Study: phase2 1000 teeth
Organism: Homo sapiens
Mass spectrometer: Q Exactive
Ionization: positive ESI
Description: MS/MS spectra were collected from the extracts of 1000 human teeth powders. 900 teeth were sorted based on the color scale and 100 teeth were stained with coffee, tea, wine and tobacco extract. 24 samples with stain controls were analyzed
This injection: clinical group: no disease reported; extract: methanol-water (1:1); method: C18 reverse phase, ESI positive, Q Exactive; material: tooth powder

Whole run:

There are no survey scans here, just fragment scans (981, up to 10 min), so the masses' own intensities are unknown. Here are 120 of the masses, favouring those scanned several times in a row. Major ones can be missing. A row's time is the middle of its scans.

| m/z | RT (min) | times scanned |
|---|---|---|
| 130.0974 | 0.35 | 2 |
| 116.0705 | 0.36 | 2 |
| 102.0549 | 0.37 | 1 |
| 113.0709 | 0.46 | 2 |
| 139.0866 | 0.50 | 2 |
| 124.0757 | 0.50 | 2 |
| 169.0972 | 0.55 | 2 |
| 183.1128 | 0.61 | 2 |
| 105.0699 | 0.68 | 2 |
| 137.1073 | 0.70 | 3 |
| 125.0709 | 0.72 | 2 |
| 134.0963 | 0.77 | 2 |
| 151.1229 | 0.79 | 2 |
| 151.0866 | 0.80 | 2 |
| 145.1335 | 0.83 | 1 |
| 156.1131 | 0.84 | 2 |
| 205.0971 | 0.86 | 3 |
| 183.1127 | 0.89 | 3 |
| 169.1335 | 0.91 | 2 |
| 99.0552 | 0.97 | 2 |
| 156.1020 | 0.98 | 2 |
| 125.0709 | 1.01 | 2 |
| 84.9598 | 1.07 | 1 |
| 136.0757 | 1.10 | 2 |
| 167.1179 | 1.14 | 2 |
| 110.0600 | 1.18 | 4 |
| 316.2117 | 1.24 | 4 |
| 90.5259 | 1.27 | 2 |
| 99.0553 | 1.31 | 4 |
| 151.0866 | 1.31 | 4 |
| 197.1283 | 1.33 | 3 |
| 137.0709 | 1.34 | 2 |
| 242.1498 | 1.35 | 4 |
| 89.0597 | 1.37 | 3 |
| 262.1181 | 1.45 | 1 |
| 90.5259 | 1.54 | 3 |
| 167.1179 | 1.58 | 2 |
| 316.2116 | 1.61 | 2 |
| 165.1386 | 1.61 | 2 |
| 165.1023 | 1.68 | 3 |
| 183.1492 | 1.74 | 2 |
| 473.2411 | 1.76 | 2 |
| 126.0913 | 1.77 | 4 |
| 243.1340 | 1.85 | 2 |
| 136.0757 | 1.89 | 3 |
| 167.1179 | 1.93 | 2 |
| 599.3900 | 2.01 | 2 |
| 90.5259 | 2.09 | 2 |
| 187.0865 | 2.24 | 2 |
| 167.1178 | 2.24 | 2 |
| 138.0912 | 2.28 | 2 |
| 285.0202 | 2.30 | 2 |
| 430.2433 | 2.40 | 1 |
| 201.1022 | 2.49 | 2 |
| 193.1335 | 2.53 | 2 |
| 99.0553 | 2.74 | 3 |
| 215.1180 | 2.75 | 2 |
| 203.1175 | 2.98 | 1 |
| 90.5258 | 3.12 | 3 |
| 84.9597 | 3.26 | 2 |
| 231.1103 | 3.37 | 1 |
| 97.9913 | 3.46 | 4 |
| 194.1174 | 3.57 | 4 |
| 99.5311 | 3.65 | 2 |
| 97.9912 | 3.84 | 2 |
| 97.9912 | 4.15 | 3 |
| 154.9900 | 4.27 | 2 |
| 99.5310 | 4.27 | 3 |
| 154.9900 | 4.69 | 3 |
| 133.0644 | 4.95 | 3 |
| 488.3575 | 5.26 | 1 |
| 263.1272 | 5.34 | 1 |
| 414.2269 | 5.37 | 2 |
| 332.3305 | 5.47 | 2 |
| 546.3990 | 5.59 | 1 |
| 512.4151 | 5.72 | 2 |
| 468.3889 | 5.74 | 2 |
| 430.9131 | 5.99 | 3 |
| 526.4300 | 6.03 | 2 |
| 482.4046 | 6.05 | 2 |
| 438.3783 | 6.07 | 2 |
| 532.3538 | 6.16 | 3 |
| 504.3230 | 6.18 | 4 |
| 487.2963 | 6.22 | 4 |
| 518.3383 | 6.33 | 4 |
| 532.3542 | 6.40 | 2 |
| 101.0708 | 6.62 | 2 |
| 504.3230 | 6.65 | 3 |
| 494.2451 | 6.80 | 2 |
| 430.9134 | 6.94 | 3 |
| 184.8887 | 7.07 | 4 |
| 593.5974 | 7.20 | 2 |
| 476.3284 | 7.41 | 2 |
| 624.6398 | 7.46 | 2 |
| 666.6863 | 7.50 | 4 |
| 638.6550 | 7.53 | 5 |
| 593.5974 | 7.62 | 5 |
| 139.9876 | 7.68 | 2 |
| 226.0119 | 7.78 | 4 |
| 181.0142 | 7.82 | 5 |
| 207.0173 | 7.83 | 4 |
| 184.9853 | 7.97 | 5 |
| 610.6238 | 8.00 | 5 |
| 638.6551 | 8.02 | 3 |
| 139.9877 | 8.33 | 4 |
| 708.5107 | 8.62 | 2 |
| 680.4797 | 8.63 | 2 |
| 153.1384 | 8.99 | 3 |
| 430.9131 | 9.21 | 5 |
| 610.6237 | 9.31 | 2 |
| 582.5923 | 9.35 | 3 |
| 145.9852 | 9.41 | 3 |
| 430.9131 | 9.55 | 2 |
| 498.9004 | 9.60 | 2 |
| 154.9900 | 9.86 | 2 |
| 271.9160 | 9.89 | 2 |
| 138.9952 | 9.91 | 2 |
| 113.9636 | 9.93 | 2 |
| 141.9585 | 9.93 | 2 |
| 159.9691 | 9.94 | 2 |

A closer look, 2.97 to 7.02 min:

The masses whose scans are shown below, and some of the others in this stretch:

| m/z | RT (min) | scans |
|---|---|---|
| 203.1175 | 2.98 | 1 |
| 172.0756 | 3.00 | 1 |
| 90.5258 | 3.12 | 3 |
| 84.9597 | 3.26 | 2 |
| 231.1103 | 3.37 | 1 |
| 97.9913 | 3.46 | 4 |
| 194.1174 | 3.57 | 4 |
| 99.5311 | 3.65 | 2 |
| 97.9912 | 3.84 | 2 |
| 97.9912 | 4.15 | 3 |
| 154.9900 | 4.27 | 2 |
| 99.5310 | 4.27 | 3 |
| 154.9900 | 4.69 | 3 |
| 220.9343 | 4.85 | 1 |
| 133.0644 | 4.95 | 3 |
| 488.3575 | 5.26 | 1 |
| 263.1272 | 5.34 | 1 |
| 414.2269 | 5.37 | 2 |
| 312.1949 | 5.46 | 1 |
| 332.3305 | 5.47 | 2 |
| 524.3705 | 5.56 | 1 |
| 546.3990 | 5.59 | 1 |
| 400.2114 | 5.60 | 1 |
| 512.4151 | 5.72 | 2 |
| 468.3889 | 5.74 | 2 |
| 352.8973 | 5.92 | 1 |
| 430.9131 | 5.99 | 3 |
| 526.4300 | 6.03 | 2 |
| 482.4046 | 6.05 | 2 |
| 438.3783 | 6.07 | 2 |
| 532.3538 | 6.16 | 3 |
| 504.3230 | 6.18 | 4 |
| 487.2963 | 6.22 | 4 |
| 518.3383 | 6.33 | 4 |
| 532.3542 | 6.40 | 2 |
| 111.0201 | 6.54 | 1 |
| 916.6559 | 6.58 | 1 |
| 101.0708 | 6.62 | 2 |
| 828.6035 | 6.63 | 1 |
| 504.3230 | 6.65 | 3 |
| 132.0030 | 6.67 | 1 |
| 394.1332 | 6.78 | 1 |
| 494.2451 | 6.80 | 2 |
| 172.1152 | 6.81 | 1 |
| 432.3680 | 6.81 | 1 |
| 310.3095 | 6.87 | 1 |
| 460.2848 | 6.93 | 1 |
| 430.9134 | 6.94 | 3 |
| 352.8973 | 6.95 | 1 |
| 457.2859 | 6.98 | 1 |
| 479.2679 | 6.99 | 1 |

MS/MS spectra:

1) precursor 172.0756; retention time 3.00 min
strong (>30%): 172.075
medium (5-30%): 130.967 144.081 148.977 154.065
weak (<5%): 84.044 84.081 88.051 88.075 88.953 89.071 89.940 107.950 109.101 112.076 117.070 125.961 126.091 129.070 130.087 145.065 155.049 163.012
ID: The ion is C11H10NO+. Estimated probability 0.93.
Peaks: 172.075 = precursor; 155.049 = C11H7O+; 154.065 = C11H8N+; 145.065 = C10H9O+; 144.081 = C10H10N+; 129.070 = C10H9+; 117.070 = C9H9+; 84.044 = C4H6NO+

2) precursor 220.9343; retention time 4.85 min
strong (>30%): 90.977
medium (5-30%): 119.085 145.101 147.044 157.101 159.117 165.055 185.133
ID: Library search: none. No confident formula.

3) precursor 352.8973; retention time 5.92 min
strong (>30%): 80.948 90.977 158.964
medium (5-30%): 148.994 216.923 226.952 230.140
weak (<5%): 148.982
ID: Reads as inorganic or metal-containing ion. Estimated probability 0.80.

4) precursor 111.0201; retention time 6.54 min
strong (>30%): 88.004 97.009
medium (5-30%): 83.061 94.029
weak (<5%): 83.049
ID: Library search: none. No confident formula.

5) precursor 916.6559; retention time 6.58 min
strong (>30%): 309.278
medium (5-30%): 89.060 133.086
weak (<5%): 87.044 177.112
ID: [M+NH4]+ of C46H90O16; probably CCCCCCCCC=CCCCCCCCC(=O)OCCOCCOCCOCCOCCOCCOCCOCCOCCOCCOCCOCCOCCOCCO or a near isomer. Estimated probability 0.75.
Peaks: 309.278 = C20H37O2+; 133.086 = C6H13O3+; 89.060 = C4H9O2+

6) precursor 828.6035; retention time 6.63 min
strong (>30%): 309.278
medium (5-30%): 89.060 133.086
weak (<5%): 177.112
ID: Tentatively CCCCCCCCC=CCCCCCCCC(=O)OCCOCCOCCOCCOCCOCCOCCOCCOCCOCCOCCOCCO or a related isomer (C42H82O14, [M+NH4]+). Estimated probability 0.68.
Peaks: 309.278 = C20H37O2+; 133.086 = C6H13O3+; 89.060 = C4H9O2+

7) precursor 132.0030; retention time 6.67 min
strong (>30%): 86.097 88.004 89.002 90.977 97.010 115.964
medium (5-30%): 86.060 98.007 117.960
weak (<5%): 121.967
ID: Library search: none. No confident formula.

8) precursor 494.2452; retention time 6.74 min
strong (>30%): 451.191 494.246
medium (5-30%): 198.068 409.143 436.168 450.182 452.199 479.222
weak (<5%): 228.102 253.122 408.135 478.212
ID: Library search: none. Formula candidates: C30H37ClNO3+, score 0.10. Losses from the precursor: C3H6 to 452.199.

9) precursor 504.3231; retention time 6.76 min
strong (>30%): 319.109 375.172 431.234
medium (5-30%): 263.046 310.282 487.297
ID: Tentatively CC(C)(C)c1cc2c(c(C(C)(C)C)c1)OP(=O)(O)Oc1c(cc(C(C)(C)C)cc1C(C)(C)C)C2 (C29H43O4P, [M+NH4]+). Estimated probability 0.63.
Possible structures for C29H43O4P [M+NH4]+ (probability): CC(C)(C)c1cc2c(c(C(C)(C)C)c1)OP(=O)(O)Oc1c(cc(C(C)(C)C)cc1C(C)(C)C)C2 0.63; something else 0.37
Peaks: 487.297 = C29H44O4P+; 431.234 = C25H36O4P+; 375.172 = C21H28O4P+; 319.109 = C17H20O4P+; 263.046 = C13H12O4P+

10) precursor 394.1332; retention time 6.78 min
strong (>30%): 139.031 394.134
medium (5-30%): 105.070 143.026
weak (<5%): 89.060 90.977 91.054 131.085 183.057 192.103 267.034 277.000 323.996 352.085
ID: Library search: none. Formula candidates: C21H26Cl2NO2+, score 0.31. Fragments with one fitting formula: 105.070 C8H9+, 91.054 C7H7+.

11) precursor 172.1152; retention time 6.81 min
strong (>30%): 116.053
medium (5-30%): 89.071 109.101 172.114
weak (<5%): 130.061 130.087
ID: C9H18NS+; most likely C9H17NS as [M+H]+. No structure assigned. Estimated probability 0.73.
Possible structures for C9H17NS [M+H]+ (probability): CC1=NC(CC(C)C)SC1C 0.09; CCC(C)CCCCN=C=S (in silico) 0.03; something else 0.88
Peaks: 172.114 = precursor; 116.053 = C5H10NS+; 109.101 = C8H13+

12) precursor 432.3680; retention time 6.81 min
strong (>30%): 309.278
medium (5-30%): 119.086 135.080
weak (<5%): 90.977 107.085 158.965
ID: C24H50NO5+; most likely C24H46O5 as [M+NH4]+. No structure assigned. Much of the strong signal is not assigned to this ion.

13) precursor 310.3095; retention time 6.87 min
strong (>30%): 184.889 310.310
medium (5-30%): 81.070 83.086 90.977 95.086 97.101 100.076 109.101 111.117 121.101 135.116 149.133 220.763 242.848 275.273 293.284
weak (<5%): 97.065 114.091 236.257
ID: The ion is C20H40NO+. This scan alone may not settle the call. Much of the strong signal is not assigned to this ion.

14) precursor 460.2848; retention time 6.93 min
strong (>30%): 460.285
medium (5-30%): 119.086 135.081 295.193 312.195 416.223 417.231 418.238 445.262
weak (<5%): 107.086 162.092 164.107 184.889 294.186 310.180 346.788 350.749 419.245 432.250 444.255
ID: Best ion formula, uncertain: C30H38NO3+. This scan alone may not settle the call. Estimated probability 0.77.
Peaks: 460.285 = precursor; 445.262 = C29H35NO3+•; 444.255 = C29H34NO3+; 418.238 = C27H32NO3+; 417.231 = C27H31NO3+•; 416.223 = C27H30NO3+; 312.195 = C20H26NO2+; 310.180 = C20H24NO2+; 295.193 = C20H25NO+•; 294.186 = C20H24NO+; 164.107 = C10H14NO+; 162.092 = C10H12NO+; 135.081 = C9H11O+; 119.086 = C9H11+; 107.086 = C8H11+

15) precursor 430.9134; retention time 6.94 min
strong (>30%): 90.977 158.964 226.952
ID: Reads as salt cluster ion. Estimated probability 0.84.

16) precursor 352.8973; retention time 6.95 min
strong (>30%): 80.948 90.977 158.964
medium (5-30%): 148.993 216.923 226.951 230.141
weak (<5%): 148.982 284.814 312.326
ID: Reads as inorganic or metal-containing ion. Estimated probability 0.80.

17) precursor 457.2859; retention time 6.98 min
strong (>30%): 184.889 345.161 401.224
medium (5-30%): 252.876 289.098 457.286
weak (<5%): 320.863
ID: Best ion formula, uncertain: C28H42O3P+. This scan alone may not settle the call. Estimated probability 0.69.
Possible structures for C28H41O3P [M+H]+ (probability): CC(C)(C)c1cc(C(C)(C)C)c2op(O)oc3c(C(C)(C)C)cc(C(C)(C)C)cc3c2c1 0.17; something else 0.83
Peaks: 457.286 = precursor; 401.224 = C24H34O3P+; 345.161 = C20H26O3P+; 289.098 = C16H18O3P+

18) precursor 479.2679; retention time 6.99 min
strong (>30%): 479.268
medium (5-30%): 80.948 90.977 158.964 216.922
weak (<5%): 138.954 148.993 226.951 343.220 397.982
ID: Best ion formula, uncertain: C28H41NaO3P+. This ion alone may not settle the call.

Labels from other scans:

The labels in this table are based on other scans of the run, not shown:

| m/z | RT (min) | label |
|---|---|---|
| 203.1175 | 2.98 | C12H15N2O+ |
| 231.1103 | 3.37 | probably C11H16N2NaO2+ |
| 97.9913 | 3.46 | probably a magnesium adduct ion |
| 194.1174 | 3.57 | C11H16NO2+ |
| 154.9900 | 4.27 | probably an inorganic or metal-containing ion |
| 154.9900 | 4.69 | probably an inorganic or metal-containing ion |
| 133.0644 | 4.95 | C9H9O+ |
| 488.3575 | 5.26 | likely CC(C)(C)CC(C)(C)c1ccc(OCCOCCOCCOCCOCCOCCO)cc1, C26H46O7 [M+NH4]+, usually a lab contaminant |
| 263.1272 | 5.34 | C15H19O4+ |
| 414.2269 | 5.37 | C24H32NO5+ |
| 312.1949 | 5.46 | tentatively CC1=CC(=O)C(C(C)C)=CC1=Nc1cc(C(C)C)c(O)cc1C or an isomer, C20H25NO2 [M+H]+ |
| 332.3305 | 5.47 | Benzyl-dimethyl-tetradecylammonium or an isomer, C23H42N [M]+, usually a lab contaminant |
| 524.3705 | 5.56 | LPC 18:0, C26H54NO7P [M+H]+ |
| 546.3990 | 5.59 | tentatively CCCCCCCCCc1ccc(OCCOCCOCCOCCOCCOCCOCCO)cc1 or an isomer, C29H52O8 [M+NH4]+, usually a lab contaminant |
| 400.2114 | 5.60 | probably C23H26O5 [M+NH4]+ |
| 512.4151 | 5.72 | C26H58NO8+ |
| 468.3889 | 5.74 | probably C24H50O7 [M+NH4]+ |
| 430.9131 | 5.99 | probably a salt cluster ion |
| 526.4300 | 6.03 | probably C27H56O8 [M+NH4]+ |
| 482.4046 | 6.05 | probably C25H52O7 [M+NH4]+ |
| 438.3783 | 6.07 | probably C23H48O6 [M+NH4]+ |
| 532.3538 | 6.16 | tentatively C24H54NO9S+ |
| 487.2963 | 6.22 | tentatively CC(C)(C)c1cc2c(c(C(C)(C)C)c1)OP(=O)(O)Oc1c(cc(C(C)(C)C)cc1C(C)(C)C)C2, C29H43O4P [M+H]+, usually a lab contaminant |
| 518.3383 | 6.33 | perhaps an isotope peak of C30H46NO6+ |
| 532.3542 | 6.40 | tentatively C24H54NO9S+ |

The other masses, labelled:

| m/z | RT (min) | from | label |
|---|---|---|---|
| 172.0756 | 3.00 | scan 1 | C11H10NO+ |
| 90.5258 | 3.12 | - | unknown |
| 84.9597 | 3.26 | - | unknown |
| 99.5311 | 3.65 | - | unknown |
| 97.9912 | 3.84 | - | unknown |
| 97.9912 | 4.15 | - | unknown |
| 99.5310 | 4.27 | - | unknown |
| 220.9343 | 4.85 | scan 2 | unknown |
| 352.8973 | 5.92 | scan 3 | probably an inorganic or metal-containing ion |
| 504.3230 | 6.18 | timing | probably [M+NH4]+ of the molecule that gives 487.2963 (C29H43O4P), usually a lab contaminant |
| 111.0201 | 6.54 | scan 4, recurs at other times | unknown (perhaps background, or a peak's tail) |
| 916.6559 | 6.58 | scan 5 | likely CCCCCCCCC=CCCCCCCCC(=O)OCCOCCOCCOCCOCCOCCOCCOCCOCCOCCOCCOCCOCCOCCO or an isomer, C46H90O16 [M+NH4]+, usually a lab contaminant |
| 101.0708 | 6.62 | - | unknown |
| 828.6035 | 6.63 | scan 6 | tentatively CCCCCCCCC=CCCCCCCCC(=O)OCCOCCOCCOCCOCCOCCOCCOCCOCCOCCOCCOCCO or an isomer, C42H82O14 [M+NH4]+, usually a lab contaminant |
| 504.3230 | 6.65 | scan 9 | tentatively CC(C)(C)c1cc2c(c(C(C)(C)C)c1)OP(=O)(O)Oc1c(cc(C(C)(C)C)cc1C(C)(C)C)C2, C29H43O4P [M+NH4]+, usually a lab contaminant |
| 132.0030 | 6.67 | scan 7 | unknown |
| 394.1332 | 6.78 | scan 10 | unknown |
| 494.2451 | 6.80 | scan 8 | unknown |
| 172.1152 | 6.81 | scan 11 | probably C9H17NS [M+H]+ |
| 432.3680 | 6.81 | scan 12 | probably C24H46O5 [M+NH4]+ (the spectrum may be mixed) |
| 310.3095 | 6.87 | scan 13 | probably C20H40NO+ (the spectrum may be mixed) |
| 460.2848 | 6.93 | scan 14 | tentatively C30H38NO3+ |
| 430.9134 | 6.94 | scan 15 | probably a salt cluster ion |
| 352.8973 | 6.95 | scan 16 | probably an inorganic or metal-containing ion |
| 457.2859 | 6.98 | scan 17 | tentatively C28H42O3P+ |
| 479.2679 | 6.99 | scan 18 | tentatively C28H41NaO3P+ |

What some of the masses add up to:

- At 6.22 min, 2 masses probably come from one molecule, tentatively CC(C)(C)c1cc2c(c(C(C)(C)C)c1)OP(=O)(O)Oc1c(cc(C(C)(C)C)cc1C(C)(C)C)C2 (C29H43O4P), usually a lab contaminant: 487.2963 [M+H]+ and 504.3230 [M+NH4]+.